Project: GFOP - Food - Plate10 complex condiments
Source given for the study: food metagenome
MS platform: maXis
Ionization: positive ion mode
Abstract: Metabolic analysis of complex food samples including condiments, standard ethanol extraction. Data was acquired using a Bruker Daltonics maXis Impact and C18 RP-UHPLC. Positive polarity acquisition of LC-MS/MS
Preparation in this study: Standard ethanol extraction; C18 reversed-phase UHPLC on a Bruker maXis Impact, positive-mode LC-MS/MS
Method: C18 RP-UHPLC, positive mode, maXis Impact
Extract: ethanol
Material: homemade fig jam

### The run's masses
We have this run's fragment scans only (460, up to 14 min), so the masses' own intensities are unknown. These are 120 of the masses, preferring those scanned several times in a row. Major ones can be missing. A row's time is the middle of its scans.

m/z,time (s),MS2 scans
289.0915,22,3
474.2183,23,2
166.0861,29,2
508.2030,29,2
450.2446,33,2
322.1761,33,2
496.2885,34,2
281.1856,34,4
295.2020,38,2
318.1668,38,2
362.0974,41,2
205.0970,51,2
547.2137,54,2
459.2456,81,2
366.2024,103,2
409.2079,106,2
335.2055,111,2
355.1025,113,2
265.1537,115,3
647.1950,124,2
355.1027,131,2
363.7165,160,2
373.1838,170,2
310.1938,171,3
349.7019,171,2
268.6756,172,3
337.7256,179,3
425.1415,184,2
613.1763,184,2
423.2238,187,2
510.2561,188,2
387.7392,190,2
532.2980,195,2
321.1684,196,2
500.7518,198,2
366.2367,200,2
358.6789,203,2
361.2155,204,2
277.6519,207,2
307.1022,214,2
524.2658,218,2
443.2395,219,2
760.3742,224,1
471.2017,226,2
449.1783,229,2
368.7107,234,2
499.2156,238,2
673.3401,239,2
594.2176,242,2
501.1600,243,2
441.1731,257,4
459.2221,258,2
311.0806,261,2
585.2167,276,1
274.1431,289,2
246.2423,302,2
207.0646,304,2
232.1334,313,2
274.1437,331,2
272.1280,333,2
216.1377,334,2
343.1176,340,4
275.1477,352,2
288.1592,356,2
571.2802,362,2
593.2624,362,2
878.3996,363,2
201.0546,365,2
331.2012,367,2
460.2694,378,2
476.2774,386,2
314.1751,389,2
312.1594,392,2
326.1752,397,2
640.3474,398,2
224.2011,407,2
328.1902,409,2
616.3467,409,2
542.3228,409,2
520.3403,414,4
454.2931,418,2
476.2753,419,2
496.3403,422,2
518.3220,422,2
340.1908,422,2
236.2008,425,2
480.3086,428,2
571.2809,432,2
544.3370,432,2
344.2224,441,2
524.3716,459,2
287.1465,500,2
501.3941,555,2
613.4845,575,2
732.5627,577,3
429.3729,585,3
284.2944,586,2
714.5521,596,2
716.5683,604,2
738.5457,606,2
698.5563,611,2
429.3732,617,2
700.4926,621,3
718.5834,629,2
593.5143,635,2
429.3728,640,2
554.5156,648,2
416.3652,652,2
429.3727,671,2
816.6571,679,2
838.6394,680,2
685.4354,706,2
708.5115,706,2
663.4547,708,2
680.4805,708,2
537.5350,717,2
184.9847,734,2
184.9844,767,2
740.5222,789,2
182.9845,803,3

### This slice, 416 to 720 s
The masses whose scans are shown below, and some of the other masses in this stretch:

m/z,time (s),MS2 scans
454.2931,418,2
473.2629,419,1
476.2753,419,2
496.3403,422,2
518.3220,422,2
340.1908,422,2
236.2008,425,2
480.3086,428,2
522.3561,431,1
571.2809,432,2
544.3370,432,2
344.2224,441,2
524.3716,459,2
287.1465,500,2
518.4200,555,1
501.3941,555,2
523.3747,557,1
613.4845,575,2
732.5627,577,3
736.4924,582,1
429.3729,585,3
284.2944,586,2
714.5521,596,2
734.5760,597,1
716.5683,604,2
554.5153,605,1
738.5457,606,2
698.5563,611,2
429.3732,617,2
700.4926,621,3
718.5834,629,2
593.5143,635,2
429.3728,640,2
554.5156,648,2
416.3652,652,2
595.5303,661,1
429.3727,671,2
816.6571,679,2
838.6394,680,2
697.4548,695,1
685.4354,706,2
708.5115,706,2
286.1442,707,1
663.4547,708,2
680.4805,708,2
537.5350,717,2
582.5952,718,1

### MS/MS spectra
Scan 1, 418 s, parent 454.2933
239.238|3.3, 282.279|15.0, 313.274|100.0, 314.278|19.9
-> Fragment formulas: 313.274 C19H37O3+, 282.279 C18H36NO+. Level 3: LPE 16:0 | C21H44NO7P | [M+H]+.

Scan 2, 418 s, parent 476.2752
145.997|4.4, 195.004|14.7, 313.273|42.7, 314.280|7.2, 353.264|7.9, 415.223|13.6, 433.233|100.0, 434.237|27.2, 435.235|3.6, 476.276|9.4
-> Elutes with scan 1, and the two masses fit one molecule, C21H44NO7P, as [M+H]+ there and [M+Na]+ here. Assigned ions: 433.233 C19H39NaO7P+, 415.223 C19H37NaO6P+, 353.264 C19H38NaO4+, 313.273 C19H37O3+. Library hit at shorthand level: LPE 16:0 | C21H44NO7P | [M+Na]+. (lysophosphatidylethanolamine)

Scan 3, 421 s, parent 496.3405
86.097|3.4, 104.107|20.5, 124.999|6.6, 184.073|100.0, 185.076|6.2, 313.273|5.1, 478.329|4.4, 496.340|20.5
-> Level 3: LPC 16:0 | C24H50NO7P | [M+H]+.

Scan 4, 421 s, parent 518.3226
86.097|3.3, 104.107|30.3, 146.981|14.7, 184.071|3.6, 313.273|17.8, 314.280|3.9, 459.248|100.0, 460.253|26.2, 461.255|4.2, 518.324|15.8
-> Appears at about the same time as scan 3, and together they fit one molecule, C24H50NO7P, as [M+H]+ there and [M+Na]+ here. Fragments: 459.248 C21H41NaO7P+, 104.107 C5H14NO+. [M+Na]+ of C24H50NO7P. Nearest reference: LPC 16:0; the fit is partial. Compound class: lysophosphatidylcholine.

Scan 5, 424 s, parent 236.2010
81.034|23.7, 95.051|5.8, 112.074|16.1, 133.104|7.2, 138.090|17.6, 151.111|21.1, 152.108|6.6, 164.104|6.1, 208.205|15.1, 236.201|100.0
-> Neutral losses: CO to 208.205. Small ions: 81.034 C5H5O+.

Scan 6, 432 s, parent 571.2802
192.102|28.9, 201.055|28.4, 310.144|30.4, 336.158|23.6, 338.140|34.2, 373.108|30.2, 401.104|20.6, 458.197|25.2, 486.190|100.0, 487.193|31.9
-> Fragment formulas: 486.190 C29H28NO6+, 373.108 C23H17O5+, 310.144 C19H20NO3+, 192.102 C11H14NO2+. [M+H]+ of C34H38N2O6; a weak lead is O=C(C1C=CC(c2ccc3c(c2)OCO3)C(C=Cc2ccc3c(c2)OCO3)C1C(=O)N1CCCCC1)N1CCCCC1 or something close to it. (p = 0.51). Likely class: Benzodioxoles.
Structure candidates for C34H38N2O6 [M+H]+, most likely first:
0.29 O=C(C1C=CC(c2ccc3c(c2)OCO3)C(C=Cc2ccc3c(c2)OCO3)C1C(=O)N1CCCCC1)N1CCCCC1
0.13 O=C(C1C=CC(c2ccc3c(c2)OCO3)C(C(=O)N2CCCCC2)C1C=Cc1ccc2c(c1)OCO2)N1CCCCC1
0.05 Pipercyclobutanamide A(rel), O=C(C=CC1C(C=Cc2ccc3c(c2)OCO3)C(C(=O)N2CCCCC2)C1c1ccc2c(c1)OCO2)N1CCCCC1
0.05 O=C(C=CC1C(c2ccc3c(c2)OCO3)C=CC(C(=O)N2CCCCC2)C1c1ccc2c(c1)OCO2)N1CCCCC1
0.03 O=C(C1C(C=Cc2ccc3c(c2)OCO3)C(C=Cc2ccc3c(c2)OCO3)C1C(=O)N1CCCCC1)N1CCCCC1
0.45 none of these

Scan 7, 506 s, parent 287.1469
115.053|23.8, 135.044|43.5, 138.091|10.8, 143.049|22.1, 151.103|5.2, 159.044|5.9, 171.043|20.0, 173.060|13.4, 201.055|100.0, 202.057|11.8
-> Tentatively Piperine, O=C(C=CC=Cc1ccc2c(c1)OCO2)N1CCCCC1 (C17H19NO3, [M+H]+). What was isolated is the M+1 isotope of that ion. (p = 0.58)

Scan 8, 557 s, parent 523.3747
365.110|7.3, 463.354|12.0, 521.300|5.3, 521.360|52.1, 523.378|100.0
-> Neutral losses: C2H4O2 to 463.354. Composition C32H52NaO4+; not identified further.

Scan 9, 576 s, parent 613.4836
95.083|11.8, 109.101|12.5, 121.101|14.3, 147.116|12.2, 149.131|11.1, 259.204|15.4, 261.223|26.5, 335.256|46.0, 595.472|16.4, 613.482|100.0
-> Neutral losses: H2O to 595.472. Small ions: 147.116 C11H15+, 121.101 C9H13+, 109.101 C8H13+.

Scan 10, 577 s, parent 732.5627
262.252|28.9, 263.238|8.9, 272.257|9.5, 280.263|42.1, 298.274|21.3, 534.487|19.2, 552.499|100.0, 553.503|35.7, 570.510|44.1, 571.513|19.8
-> Assigned product ions: 570.510 C34H68NO5+, 552.499 C34H66NO4+. Ion C40H78NO10+, likely [M+H]+ of C40H77NO10; structure open. (p = 0.99) Likely class: Sphingolipids.

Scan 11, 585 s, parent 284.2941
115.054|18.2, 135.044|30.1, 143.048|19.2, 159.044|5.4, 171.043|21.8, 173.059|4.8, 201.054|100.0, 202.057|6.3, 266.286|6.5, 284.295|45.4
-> Composition C18H38NO+; not identified further. A better scan would help confirm this. Some main peaks are unassigned, so the spectrum may be mixed.

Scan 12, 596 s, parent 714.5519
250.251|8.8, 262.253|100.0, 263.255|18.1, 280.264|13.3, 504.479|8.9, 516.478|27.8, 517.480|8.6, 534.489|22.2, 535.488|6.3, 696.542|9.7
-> Neutral losses: C6H12O6 to 534.489. Peaks explained: 534.489 C34H64NO3+, 516.478 C34H62NO2+, 262.253 C18H32N+. Tentatively the lipid HexCer 34:2;O3 (C40H75NO9, [M+H]+). (p = 0.53)

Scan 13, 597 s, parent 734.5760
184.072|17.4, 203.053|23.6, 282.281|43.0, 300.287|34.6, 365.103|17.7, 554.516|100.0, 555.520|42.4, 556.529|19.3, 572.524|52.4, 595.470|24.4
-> Peaks explained: 572.524 C34H70NO5+, 554.516 C34H68NO4+, 203.053 C8H11O6+. Ion C40H80NO10+, likely [M+H]+ of C40H79NO10; structure open. (p = 1.00)

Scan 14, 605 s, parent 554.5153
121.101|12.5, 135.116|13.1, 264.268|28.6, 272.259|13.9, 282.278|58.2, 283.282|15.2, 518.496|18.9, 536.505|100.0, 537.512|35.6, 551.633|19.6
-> Assigned ions: 536.505 C34H66NO3+, 282.278 C18H36NO+, 272.259 C16H34NO2+, 264.268 C18H34N+, 135.116 C10H15+, 121.101 C9H13+. Composition C34H68NO4+; not identified further. (p = 1.00) Likely class: Sphingolipids.

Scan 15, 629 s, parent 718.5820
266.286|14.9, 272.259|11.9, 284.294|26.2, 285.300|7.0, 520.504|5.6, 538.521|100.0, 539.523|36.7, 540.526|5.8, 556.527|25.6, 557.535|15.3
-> Neutral losses: C6H10O5 to 556.527. Assigned ions: 538.521 C34H68NO3+, 284.294 C18H38NO+. Tentatively the lipid HexCer 34:0;O3 (C40H79NO9, [M+H]+). (p = 0.56)

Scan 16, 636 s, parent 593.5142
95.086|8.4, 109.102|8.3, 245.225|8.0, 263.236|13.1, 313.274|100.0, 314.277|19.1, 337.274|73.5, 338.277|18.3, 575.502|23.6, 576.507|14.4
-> Neutral losses: H2O to 575.502. Fragments: 575.502 C37H67O4+, 337.274 C21H37O3+, 313.274 C19H37O3+. Ion formula probably C37H69O5+.

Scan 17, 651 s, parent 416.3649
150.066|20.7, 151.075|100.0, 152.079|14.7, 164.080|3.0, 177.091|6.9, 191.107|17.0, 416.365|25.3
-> Tentative formulas, best first: C24H51NO2P+, score 0.14.

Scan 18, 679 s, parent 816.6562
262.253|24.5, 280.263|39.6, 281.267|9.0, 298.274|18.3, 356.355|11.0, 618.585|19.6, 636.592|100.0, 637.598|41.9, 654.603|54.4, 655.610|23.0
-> Neutral losses: C6H10O5 to 654.603, C6H12O6 to 636.592. Fragments: 654.603 C40H80NO5+, 636.592 C40H78NO4+. Tentatively the lipid HexCer 40:1;O4 (C46H89NO10, [M+H]+). (p = 0.67)

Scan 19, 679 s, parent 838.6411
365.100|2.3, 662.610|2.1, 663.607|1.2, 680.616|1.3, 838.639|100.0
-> Comes out with scan 18, and the two masses fit one molecule, C46H89NO10, as [M+H]+ there and [M+Na]+ here. That would make the ion C46H89NNaO10+.

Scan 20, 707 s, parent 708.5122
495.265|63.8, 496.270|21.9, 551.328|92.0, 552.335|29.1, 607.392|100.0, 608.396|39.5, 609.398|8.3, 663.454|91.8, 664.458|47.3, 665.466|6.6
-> Neutral losses: C2H7N to 663.454. Tentative formulas, best first: C44H71NO4P+, score 0.08.

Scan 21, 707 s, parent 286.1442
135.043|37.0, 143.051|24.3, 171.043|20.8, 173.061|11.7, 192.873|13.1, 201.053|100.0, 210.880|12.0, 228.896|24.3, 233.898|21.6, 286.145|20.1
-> Ion formula probably C17H20NO3+. A better scan would help confirm this.

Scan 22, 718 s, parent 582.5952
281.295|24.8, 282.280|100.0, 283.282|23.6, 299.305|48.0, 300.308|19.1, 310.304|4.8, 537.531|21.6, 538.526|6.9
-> Peaks explained: 299.305 C18H39N2O+, 282.280 C18H36NO+, 281.295 C18H37N2+. Likely N-[2-(hexadecanoylamino)ethyl]octadecanamide, CCCCCCCCCCCCCCCCCC(=O)NCCNC(=O)CCCCCCCCCCCCCCC or a close isomer (C36H72N2O2, [M+NH4]+). (p = 0.71)

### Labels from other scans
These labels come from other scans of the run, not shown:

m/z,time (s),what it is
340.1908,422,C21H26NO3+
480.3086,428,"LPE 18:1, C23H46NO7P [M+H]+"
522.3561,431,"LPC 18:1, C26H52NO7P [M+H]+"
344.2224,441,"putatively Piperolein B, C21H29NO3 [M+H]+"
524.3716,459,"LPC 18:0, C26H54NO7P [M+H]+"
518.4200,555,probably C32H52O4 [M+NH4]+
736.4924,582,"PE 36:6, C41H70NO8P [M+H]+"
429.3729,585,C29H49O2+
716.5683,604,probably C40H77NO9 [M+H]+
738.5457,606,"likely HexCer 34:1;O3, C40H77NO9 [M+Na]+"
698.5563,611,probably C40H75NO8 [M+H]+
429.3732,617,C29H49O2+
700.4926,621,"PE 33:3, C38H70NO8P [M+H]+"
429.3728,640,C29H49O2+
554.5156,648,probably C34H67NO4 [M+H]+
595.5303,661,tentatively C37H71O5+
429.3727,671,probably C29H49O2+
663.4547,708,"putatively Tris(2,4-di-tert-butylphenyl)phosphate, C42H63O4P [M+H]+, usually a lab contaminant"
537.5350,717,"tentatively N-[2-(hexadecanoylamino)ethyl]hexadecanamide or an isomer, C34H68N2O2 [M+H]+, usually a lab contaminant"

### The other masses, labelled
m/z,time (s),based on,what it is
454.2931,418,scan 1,"LPE 16:0, C21H44NO7P [M+H]+"
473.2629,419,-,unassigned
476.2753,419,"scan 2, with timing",probably [M+Na]+ of the molecule that gives 454.2931 (LPE 16:0)
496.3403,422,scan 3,"LPC 16:0, C24H50NO7P [M+H]+"
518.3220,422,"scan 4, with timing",probably [M+Na]+ of the molecule that gives 496.3403 (LPC 16:0)
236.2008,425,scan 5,unassigned
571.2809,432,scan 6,"tentatively O=C(C1C=CC(c2ccc3c(c2)OCO3)C(C=Cc2ccc3c(c2)OCO3)C1C(=O)N1CCCCC1)N1CCCCC1 or an isomer, C34H38N2O6 [M+H]+"
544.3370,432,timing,probably [M+Na]+ of the molecule that gives 522.3561 (LPC 18:1)
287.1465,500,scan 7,perhaps an isotope peak of C17H20NO3+
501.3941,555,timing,probably [M+H]+ of the molecule that gives 518.4200 (C32H52O4)
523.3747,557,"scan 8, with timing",probably [M+Na]+ of the molecule that gives 518.4200 (C32H52O4)
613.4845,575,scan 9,unassigned
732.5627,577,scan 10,probably C40H77NO10 [M+H]+
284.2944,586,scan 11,probably C18H38NO+ (the spectrum may be mixed)
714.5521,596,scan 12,"tentatively HexCer 34:2;O3, C40H75NO9 [M+H]+"
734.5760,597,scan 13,probably C40H79NO10 [M+H]+
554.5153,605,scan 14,C34H68NO4+
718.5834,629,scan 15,"tentatively HexCer 34:0;O3, C40H79NO9 [M+H]+"
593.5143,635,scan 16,tentatively C37H69O5+
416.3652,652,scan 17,unassigned
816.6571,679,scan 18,"tentatively HexCer 40:1;O4, C46H89NO10 [M+H]+"
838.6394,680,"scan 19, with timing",probably [M+Na]+ of the molecule that gives 816.6571 (tentatively HexCer 40:1;O4)
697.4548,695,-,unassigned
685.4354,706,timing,"probably [M+Na]+ of the molecule that gives 663.4547 (putatively Tris(2,4-di-tert-butylphenyl)phosphate), usually a lab contaminant"
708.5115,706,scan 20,unassigned
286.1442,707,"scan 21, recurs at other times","tentatively C17H20NO3+ (perhaps background, or a peak's tail)"
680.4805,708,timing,"probably [M+NH4]+ of the molecule that gives 663.4547 (putatively Tris(2,4-di-tert-butylphenyl)phosphate), usually a lab contaminant"
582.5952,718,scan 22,"likely N-[2-(hexadecanoylamino)ethyl]octadecanamide or an isomer, C36H72N2O2 [M+NH4]+, usually a lab contaminant"

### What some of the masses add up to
- At 418 s, 2 masses probably come from one molecule, LPE 16:0 (C21H44NO7P): 454.2931 [M+H]+ and 476.2753 [M+Na]+.
- At 422 s, 2 masses probably come from one molecule, LPC 16:0 (C24H50NO7P): 496.3403 [M+H]+ and 518.3220 [M+Na]+.
- At 431 s, 2 masses probably come from one molecule, LPC 18:1 (C26H52NO7P): 522.3561 [M+H]+ and 544.3370 [M+Na]+.
- At 555 s, 3 masses probably come from one molecule, C32H52O4: 518.4200 [M+NH4]+, 501.3941 [M+H]+ and 523.3747 [M+Na]+.
- At 679 s, 2 masses probably come from one molecule, tentatively HexCer 40:1;O4 (C46H89NO10): 816.6571 [M+H]+ and 838.6394 [M+Na]+.
- At 708 s, 3 masses probably come from one molecule, putatively Tris(2,4-di-tert-butylphenyl)phosphate (C42H63O4P), usually a lab contaminant: 663.4547 [M+H]+, 685.4354 [M+Na]+ and 680.4805 [M+NH4]+.